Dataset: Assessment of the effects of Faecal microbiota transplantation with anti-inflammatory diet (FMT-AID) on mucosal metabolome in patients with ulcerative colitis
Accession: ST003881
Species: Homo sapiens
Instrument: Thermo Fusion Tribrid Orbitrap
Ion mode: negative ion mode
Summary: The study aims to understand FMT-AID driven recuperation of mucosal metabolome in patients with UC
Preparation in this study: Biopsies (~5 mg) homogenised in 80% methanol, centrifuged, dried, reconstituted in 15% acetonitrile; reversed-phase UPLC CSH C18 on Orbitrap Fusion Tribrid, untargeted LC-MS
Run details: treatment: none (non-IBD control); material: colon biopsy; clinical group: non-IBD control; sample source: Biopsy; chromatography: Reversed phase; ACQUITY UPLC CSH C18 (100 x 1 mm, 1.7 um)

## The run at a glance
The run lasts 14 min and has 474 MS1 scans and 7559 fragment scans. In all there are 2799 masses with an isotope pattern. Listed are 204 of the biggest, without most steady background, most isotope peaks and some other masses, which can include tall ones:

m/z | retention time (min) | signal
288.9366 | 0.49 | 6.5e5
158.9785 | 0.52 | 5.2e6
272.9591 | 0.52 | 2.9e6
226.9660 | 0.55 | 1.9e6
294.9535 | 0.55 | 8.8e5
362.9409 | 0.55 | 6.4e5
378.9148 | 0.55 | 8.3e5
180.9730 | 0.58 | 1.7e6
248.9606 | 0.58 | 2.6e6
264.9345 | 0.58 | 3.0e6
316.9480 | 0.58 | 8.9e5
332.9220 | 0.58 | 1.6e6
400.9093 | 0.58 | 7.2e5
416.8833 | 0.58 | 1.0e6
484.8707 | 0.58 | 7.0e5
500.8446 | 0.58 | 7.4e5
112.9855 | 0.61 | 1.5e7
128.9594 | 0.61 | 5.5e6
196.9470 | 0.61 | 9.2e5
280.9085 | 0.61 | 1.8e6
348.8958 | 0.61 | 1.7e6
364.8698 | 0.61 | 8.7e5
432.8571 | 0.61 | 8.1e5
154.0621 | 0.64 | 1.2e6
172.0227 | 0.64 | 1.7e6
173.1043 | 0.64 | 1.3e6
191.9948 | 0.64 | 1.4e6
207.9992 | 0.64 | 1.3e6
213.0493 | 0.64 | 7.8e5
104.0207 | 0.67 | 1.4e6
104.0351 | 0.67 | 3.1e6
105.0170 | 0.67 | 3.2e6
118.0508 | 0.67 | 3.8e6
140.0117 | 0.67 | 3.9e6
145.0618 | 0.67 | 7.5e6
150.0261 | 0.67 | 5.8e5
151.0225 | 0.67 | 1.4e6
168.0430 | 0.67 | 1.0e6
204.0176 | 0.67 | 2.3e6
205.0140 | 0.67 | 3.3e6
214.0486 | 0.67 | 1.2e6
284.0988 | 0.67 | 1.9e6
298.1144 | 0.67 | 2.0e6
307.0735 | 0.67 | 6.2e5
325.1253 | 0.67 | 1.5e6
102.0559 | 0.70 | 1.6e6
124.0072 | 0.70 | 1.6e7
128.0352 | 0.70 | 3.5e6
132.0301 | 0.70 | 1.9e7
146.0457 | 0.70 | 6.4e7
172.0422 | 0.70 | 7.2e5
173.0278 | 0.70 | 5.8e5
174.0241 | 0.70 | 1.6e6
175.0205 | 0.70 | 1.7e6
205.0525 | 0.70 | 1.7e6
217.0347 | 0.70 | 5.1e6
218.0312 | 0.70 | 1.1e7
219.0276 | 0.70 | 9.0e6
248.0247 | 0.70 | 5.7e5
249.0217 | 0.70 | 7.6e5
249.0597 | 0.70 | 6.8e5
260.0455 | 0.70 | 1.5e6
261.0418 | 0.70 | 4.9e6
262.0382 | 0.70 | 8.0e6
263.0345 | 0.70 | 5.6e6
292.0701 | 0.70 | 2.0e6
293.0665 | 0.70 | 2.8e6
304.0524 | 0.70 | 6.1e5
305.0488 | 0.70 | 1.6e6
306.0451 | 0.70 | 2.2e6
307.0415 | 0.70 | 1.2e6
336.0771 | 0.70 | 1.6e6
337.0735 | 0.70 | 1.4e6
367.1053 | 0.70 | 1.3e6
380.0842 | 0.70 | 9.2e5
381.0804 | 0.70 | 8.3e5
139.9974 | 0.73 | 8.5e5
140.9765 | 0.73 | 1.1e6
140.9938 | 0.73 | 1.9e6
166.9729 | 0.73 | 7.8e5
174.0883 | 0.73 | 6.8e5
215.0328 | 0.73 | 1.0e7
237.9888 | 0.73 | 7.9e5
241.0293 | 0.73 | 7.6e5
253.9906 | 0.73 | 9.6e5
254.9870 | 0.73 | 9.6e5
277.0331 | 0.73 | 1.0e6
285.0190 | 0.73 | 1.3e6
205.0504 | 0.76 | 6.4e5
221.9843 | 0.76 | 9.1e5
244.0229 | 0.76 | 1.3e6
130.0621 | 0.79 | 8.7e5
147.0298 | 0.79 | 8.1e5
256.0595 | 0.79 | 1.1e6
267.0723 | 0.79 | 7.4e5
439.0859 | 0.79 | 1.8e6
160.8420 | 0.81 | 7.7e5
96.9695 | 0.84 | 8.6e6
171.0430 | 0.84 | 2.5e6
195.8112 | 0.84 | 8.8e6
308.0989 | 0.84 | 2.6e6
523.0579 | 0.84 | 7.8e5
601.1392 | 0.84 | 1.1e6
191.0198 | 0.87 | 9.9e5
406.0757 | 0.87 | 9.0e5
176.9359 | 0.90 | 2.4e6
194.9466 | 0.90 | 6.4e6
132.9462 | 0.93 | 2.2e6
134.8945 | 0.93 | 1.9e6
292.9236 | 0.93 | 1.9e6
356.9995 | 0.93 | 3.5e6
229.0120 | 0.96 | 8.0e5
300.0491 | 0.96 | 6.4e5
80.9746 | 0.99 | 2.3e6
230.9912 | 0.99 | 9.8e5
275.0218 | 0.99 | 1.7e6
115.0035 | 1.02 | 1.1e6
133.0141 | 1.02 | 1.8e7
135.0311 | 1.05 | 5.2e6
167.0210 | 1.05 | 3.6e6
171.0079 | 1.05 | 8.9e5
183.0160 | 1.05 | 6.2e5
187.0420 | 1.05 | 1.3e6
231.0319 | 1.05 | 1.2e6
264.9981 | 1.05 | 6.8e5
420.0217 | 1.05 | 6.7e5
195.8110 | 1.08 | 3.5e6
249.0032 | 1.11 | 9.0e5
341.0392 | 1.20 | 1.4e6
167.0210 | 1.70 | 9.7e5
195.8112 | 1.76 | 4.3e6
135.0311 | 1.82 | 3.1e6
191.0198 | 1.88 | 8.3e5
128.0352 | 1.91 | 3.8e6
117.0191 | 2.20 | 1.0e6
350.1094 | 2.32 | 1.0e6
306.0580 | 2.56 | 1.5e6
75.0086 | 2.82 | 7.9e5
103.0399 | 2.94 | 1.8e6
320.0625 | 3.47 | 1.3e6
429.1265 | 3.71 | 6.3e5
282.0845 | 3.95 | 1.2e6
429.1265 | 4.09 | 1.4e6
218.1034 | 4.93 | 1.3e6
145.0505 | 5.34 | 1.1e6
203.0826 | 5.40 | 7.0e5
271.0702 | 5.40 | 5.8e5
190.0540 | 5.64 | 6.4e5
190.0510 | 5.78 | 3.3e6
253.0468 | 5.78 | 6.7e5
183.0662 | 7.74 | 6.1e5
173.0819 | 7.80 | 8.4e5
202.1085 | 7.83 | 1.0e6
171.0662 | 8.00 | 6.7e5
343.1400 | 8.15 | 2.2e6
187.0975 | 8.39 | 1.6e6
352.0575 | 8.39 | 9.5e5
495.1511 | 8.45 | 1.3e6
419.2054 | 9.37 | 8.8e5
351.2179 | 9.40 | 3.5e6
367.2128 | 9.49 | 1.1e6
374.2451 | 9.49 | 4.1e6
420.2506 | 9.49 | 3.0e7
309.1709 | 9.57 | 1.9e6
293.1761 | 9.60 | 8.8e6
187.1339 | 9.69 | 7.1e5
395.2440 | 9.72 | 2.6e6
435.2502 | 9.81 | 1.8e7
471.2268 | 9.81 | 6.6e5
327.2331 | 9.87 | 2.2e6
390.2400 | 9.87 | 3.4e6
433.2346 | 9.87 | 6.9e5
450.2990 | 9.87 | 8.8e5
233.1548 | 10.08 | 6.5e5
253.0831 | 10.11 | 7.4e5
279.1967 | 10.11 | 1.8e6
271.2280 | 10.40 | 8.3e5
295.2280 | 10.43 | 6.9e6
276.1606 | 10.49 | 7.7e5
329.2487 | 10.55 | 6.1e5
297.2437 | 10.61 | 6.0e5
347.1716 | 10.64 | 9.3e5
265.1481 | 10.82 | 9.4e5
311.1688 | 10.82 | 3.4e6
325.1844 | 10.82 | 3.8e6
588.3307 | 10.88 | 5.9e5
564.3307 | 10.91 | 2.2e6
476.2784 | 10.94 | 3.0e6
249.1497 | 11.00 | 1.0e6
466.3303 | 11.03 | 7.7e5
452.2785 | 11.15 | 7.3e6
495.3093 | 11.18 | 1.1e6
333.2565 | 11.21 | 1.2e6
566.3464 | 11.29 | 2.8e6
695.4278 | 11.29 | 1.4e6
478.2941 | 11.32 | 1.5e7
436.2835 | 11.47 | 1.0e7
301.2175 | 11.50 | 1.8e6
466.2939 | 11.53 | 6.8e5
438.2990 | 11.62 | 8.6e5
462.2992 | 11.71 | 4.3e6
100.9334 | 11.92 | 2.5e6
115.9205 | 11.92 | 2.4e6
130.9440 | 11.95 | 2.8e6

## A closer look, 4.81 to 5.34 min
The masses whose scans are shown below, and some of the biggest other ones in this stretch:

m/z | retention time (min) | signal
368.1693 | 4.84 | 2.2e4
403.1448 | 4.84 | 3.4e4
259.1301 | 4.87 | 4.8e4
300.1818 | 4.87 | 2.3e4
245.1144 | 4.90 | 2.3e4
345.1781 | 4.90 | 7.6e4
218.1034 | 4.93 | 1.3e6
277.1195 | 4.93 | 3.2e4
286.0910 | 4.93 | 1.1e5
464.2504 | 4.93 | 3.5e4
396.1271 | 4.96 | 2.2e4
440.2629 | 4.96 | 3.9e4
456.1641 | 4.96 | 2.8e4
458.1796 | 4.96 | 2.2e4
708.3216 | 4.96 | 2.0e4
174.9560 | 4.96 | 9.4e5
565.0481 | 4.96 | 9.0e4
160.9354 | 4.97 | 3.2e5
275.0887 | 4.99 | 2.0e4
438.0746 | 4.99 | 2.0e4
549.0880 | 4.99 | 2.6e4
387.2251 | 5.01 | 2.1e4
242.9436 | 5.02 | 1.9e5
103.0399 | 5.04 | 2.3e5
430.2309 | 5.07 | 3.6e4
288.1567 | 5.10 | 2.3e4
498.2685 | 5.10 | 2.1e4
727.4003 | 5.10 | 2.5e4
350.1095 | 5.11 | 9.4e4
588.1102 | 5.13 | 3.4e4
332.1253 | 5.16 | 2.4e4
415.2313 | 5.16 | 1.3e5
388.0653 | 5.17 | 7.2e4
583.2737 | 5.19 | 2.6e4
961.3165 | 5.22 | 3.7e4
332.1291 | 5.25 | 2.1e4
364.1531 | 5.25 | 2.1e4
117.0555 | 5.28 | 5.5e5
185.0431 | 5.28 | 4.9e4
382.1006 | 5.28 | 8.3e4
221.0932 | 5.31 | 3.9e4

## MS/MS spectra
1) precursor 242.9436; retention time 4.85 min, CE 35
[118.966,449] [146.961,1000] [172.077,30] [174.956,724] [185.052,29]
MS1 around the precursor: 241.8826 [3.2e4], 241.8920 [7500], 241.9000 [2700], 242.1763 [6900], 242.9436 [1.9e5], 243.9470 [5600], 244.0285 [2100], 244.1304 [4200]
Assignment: Reads as inorganic or metal-containing ion. A better scan would help confirm this. Estimated probability 0.78.

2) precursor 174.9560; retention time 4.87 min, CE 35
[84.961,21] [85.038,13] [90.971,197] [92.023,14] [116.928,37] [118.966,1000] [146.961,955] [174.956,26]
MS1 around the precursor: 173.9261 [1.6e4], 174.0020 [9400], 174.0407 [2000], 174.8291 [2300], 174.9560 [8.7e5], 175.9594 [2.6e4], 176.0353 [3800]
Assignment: Reads as calcium adduct ion (CaC3H3O6-). Estimated probability 0.89.

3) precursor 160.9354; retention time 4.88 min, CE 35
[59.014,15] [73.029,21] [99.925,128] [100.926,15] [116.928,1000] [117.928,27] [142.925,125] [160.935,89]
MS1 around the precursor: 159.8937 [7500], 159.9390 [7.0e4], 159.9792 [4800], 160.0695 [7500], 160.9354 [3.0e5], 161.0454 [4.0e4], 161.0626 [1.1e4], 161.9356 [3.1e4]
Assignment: Reads as inorganic or metal-containing ion. Estimated probability 0.80.

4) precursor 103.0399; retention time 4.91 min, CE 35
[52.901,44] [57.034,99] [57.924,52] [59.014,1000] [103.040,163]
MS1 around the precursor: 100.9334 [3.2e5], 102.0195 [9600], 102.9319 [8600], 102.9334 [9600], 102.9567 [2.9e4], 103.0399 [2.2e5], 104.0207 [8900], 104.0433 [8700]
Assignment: Composition C4H7O3-; not identified further. Estimated probability 0.99.
Assigned peaks: 103.040 C4H7O3- precursor; 59.014 C2H3O2- loss of C2H4O; 57.034 C3H5O- loss of CH2O2

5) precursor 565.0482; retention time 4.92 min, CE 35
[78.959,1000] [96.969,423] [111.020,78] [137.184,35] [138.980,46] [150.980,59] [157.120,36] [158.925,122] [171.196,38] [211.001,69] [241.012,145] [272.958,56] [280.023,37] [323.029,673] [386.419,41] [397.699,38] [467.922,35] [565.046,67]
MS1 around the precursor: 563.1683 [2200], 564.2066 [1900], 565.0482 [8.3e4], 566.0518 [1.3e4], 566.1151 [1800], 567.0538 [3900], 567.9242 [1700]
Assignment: C15H24N2O17P2, seen as [M-H]-. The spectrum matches Uridine diphosphate glucose, OC1C(O)C(CO)OC(OP(=O)(O)OP(=O)(O)OCC2OC(n3ccc(O)nc3=O)C(O)C2O)C1O (MSI level 2). Isomers are not excluded. (Nucleosides, nucleotides, and analogues / Pyrimidine nucleotides).
Assigned peaks: 565.046 C15H23N2O17P2- precursor; 280.023 C8H11NO8P-; 241.012 C6H10O8P-; 211.001 C5H8O7P-; 150.980 C3H4O5P-; 138.980 C2H4O5P-; 111.020 C4H3N2O2-; 96.969 H2O4P-; 78.959 O3P-

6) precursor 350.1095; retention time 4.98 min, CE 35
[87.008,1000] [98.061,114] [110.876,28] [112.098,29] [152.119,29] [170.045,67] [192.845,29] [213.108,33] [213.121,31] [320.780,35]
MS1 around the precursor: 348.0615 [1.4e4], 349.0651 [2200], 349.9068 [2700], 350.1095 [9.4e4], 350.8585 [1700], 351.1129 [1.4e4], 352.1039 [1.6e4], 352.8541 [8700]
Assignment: Likely formula C13H21NO10 ([M-H]-, ion C13H20NO10-). Estimated probability 0.94. Likely class: Organooxygen compounds.
Possible structures for C13H21NO10 [M-H]- (probability): N-Acetyl-9-O-acetylneuraminic acid, CC(=O)NC1C(O)CC(O)(C(=O)O)OC1C(O)C(O)COC(C)=O: 47%; 7-O-Acetyl-N-acetylneuraminic acid, CC(=O)NC1C(O)CC(O)(C(=O)O)OC1C(OC(C)=O)C(O)CO: 10%; CC(=O)NC(C(O)CC(=O)C(=O)O)C(O)C(O)C(O)COC(C)=O: 5%; CC(=O)NC1C(O)CC(O)(C(=O)O)OC1C(O)C(CO)OC(C)=O: 4%; CC(=O)NC1C(OC(C)=O)CC(O)(C(=O)O)OC1C(O)C(O)CO: 3%; other: 31%
Assigned peaks: 170.045 C7H8NO4-; 98.061 C5H8NO-; 87.008 C3H3O3-

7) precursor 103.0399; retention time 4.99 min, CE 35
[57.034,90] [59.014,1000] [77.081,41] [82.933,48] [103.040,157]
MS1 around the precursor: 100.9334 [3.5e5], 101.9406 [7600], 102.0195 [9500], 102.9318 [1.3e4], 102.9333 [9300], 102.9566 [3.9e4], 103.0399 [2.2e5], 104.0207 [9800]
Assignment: Composition C4H7O3-; not identified further. Estimated probability 0.98.
Assigned peaks: 103.040 C4H7O3- precursor; 59.014 C2H3O2- loss of C2H4O; 57.034 C3H5O- loss of CH2O2

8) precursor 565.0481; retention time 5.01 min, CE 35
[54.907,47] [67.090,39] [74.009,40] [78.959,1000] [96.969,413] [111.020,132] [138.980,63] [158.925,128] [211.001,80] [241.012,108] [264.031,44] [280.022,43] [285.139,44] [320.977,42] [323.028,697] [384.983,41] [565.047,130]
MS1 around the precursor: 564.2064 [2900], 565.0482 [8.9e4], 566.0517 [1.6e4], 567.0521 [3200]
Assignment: [M-H]- of Uridine diphosphate glucose (C15H24N2O17P2); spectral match. O1C(COP(=O)(O)OP(=O)(O)OC2OC(CO)C(O)C(O)C2O)C(O)C(O)C1n1ccc(O)nc1=O Regioisomers cannot be ruled out by MS2.
Assigned peaks: 565.047 C15H23N2O17P2- precursor; 384.983 C9H11N2O11P2-; 323.028 C9H12N2O9P-; 320.977 C6H11O11P2-; 280.022 C8H11NO8P-; 241.012 C6H10O8P-; 211.001 C5H8O7P-; 138.980 C2H4O5P-; 111.020 C4H3N2O2-; 96.969 H2O4P-; 78.959 O3P-

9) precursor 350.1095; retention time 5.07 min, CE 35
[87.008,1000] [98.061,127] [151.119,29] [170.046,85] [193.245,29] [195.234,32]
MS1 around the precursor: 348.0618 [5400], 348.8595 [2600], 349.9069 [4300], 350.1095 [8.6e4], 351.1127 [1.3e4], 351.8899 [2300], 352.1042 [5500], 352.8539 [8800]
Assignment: Likely formula C13H21NO10 ([M-H]-, ion C13H20NO10-). Estimated probability 0.95. Likely class: Organooxygen compounds.
Possible structures for C13H21NO10 [M-H]- (probability): N-Acetyl-9-O-acetylneuraminic acid, CC(=O)NC1C(O)CC(O)(C(=O)O)OC1C(O)C(O)COC(C)=O: 47%; 7-O-Acetyl-N-acetylneuraminic acid, CC(=O)NC1C(O)CC(O)(C(=O)O)OC1C(OC(C)=O)C(O)CO: 10%; CC(=O)NC(C(O)CC(=O)C(=O)O)C(O)C(O)C(O)COC(C)=O: 5%; CC(=O)NC1C(O)CC(O)(C(=O)O)OC1C(O)C(CO)OC(C)=O: 4%; CC(=O)NC1C(OC(C)=O)CC(O)(C(=O)O)OC1C(O)C(O)CO: 3%; other: 31%
Assigned peaks: 170.046 C7H8NO4-; 98.061 C5H8NO-; 87.008 C3H3O3-

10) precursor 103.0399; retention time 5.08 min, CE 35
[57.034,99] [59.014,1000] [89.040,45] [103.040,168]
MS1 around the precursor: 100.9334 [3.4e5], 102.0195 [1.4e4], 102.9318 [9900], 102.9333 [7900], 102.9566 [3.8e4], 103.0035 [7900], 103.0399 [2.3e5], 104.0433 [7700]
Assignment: Composition C4H7O3-; not identified further. Estimated probability 0.99.
Assigned peaks: 103.040 C4H7O3- precursor; 59.014 C2H3O2- loss of C2H4O; 57.034 C3H5O- loss of CH2O2

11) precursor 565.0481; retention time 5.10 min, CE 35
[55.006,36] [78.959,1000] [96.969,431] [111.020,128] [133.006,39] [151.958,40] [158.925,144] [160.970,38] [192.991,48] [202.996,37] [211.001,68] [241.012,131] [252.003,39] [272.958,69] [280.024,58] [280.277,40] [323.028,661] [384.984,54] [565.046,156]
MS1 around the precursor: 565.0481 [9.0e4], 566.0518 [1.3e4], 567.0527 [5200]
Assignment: Uridine diphosphate glucose, C15H24N2O17P2, [M-H]-, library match (level 2). SMILES O=c1nc(O)ccn1C1OC(COP(=O)(O)OP(=O)(O)OC2OC(CO)C(O)C(O)C2O)C(O)C1O Stereochemistry is not determined.
Assigned peaks: 565.046 C15H23N2O17P2- precursor; 384.984 C9H11N2O11P2-; 323.028 C9H12N2O9P-; 241.012 C6H10O8P-; 211.001 C5H8O7P-; 111.020 C4H3N2O2-; 96.969 H2O4P-; 78.959 O3P-

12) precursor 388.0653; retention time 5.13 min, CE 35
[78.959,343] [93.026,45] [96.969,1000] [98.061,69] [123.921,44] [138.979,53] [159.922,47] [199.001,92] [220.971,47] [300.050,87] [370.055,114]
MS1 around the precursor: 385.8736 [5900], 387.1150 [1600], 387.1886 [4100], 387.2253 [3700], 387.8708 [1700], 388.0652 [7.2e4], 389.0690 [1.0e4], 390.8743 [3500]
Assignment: Composition C11H19NO12P-; not identified further. Estimated probability 1.00. Likely class: Organooxygen compounds.
Assigned peaks: 199.001 C4H8O7P-; 138.979 C2H4O5P-; 98.061 C5H8NO-; 96.969 H2O4P-; 78.959 O3P-

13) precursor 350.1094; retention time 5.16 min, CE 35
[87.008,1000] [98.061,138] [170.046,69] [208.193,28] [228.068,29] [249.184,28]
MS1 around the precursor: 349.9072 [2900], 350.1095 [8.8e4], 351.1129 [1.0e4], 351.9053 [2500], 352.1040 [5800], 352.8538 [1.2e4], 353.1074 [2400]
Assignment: Likely formula C13H21NO10 ([M-H]-, ion C13H20NO10-). Estimated probability 0.95. Likely class: Organooxygen compounds.
Possible structures for C13H21NO10 [M-H]- (probability): N-Acetyl-9-O-acetylneuraminic acid, CC(=O)NC1C(O)CC(O)(C(=O)O)OC1C(O)C(O)COC(C)=O: 47%; 7-O-Acetyl-N-acetylneuraminic acid, CC(=O)NC1C(O)CC(O)(C(=O)O)OC1C(OC(C)=O)C(O)CO: 10%; CC(=O)NC(C(O)CC(=O)C(=O)O)C(O)C(O)C(O)COC(C)=O: 5%; CC(=O)NC1C(O)CC(O)(C(=O)O)OC1C(O)C(CO)OC(C)=O: 4%; CC(=O)NC1C(OC(C)=O)CC(O)(C(=O)O)OC1C(O)C(O)CO: 3%; other: 31%
Assigned peaks: 170.046 C7H8NO4-; 98.061 C5H8NO-; 87.008 C3H3O3-

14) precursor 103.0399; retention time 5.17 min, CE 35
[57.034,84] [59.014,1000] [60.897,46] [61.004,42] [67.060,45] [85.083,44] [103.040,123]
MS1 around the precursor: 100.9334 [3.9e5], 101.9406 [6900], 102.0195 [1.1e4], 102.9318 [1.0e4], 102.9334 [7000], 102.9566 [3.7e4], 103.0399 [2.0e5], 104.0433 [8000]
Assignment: Composition C4H7O3-; not identified further. Estimated probability 0.99.
Assigned peaks: 103.040 C4H7O3- precursor; 59.014 C2H3O2- loss of C2H4O; 57.034 C3H5O- loss of CH2O2

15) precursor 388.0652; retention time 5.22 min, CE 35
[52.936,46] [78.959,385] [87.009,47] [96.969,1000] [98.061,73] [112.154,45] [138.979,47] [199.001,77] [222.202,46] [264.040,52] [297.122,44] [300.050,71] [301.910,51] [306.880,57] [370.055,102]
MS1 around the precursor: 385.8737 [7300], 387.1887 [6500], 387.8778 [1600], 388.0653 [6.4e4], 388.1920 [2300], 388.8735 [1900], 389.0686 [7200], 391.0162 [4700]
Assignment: Composition C11H19NO12P-; not identified further. Estimated probability 1.00. Likely class: Organooxygen compounds.
Assigned peaks: 199.001 C4H8O7P-; 138.979 C2H4O5P-; 98.061 C5H8NO-; 96.969 H2O4P-; 87.009 C3H3O3-; 78.959 O3P-

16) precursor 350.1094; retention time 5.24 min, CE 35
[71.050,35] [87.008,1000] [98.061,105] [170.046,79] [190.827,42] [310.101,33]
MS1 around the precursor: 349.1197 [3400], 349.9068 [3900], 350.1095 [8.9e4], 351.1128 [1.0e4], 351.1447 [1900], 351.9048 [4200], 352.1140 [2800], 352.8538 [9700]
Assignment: Likely formula C13H21NO10 ([M-H]-, ion C13H20NO10-). Estimated probability 0.95. Likely class: Organooxygen compounds.
Possible structures for C13H21NO10 [M-H]- (probability): N-Acetyl-9-O-acetylneuraminic acid, CC(=O)NC1C(O)CC(O)(C(=O)O)OC1C(O)C(O)COC(C)=O: 47%; 7-O-Acetyl-N-acetylneuraminic acid, CC(=O)NC1C(O)CC(O)(C(=O)O)OC1C(OC(C)=O)C(O)CO: 10%; CC(=O)NC(C(O)CC(=O)C(=O)O)C(O)C(O)C(O)COC(C)=O: 5%; CC(=O)NC1C(O)CC(O)(C(=O)O)OC1C(O)C(CO)OC(C)=O: 4%; CC(=O)NC1C(OC(C)=O)CC(O)(C(=O)O)OC1C(O)C(O)CO: 3%; other: 31%
Assigned peaks: 170.046 C7H8NO4-; 98.061 C5H8NO-; 87.008 C3H3O3-

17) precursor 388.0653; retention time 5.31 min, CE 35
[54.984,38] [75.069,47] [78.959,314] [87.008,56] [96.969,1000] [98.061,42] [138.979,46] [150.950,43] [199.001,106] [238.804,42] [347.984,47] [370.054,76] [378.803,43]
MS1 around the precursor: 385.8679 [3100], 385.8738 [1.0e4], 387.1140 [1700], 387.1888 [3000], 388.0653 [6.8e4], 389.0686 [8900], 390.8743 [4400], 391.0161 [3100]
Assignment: Composition C11H19NO12P-; not identified further. Estimated probability 1.00. Likely class: Organooxygen compounds.
Assigned peaks: 370.054 C11H17NO11P- loss of H2O; 199.001 C4H8O7P-; 138.979 C2H4O5P-; 98.061 C5H8NO-; 96.969 H2O4P-; 87.008 C3H3O3-; 78.959 O3P-

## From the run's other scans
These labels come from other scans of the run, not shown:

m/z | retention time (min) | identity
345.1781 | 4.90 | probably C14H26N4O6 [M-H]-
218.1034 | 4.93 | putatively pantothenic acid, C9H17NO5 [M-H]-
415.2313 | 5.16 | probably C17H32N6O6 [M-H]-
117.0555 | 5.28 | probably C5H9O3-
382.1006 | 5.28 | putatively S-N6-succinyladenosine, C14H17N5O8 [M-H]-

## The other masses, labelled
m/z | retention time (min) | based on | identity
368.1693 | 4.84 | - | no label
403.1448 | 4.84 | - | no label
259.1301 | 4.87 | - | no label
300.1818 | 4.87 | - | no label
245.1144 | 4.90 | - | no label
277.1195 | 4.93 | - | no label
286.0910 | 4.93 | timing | probably [M-H+HCOONa]- of the molecule that gives 218.1034 (putatively pantothenic acid)
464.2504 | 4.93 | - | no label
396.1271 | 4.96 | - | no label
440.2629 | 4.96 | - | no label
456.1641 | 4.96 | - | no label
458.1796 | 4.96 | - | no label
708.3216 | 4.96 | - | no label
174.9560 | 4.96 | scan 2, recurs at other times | probably a calcium adduct ion (perhaps background, or a peak's tail)
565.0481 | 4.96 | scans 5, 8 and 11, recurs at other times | putatively Uridine diphosphate glucose or an isomer, C15H24N2O17P2 [M-H]- (perhaps background, or a peak's tail)
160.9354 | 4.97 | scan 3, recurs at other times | probably an inorganic or metal-containing ion (perhaps background, or a peak's tail)
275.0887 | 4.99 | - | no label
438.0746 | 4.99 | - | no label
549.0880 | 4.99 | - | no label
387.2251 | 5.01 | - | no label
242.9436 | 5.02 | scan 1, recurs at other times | probably an inorganic or metal-containing ion (perhaps background, or a peak's tail)
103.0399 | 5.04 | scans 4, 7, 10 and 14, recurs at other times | C4H7O3- (perhaps background, or a peak's tail)
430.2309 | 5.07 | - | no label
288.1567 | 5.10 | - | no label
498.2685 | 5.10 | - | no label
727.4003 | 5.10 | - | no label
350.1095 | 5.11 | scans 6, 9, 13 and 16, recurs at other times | probably C13H21NO10 [M-H]- (perhaps background, or a peak's tail)
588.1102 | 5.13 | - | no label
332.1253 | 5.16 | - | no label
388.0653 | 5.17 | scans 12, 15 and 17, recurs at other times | C11H19NO12P- (perhaps background, or a peak's tail)
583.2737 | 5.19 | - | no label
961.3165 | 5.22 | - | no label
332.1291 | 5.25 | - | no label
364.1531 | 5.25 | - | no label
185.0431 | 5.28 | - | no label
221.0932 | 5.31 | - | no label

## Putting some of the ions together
- At 4.93 min, 2 masses probably come from one molecule, putatively pantothenic acid (C9H17NO5): 218.1034 [M-H]- and 286.0910 [M-H+HCOONa]-.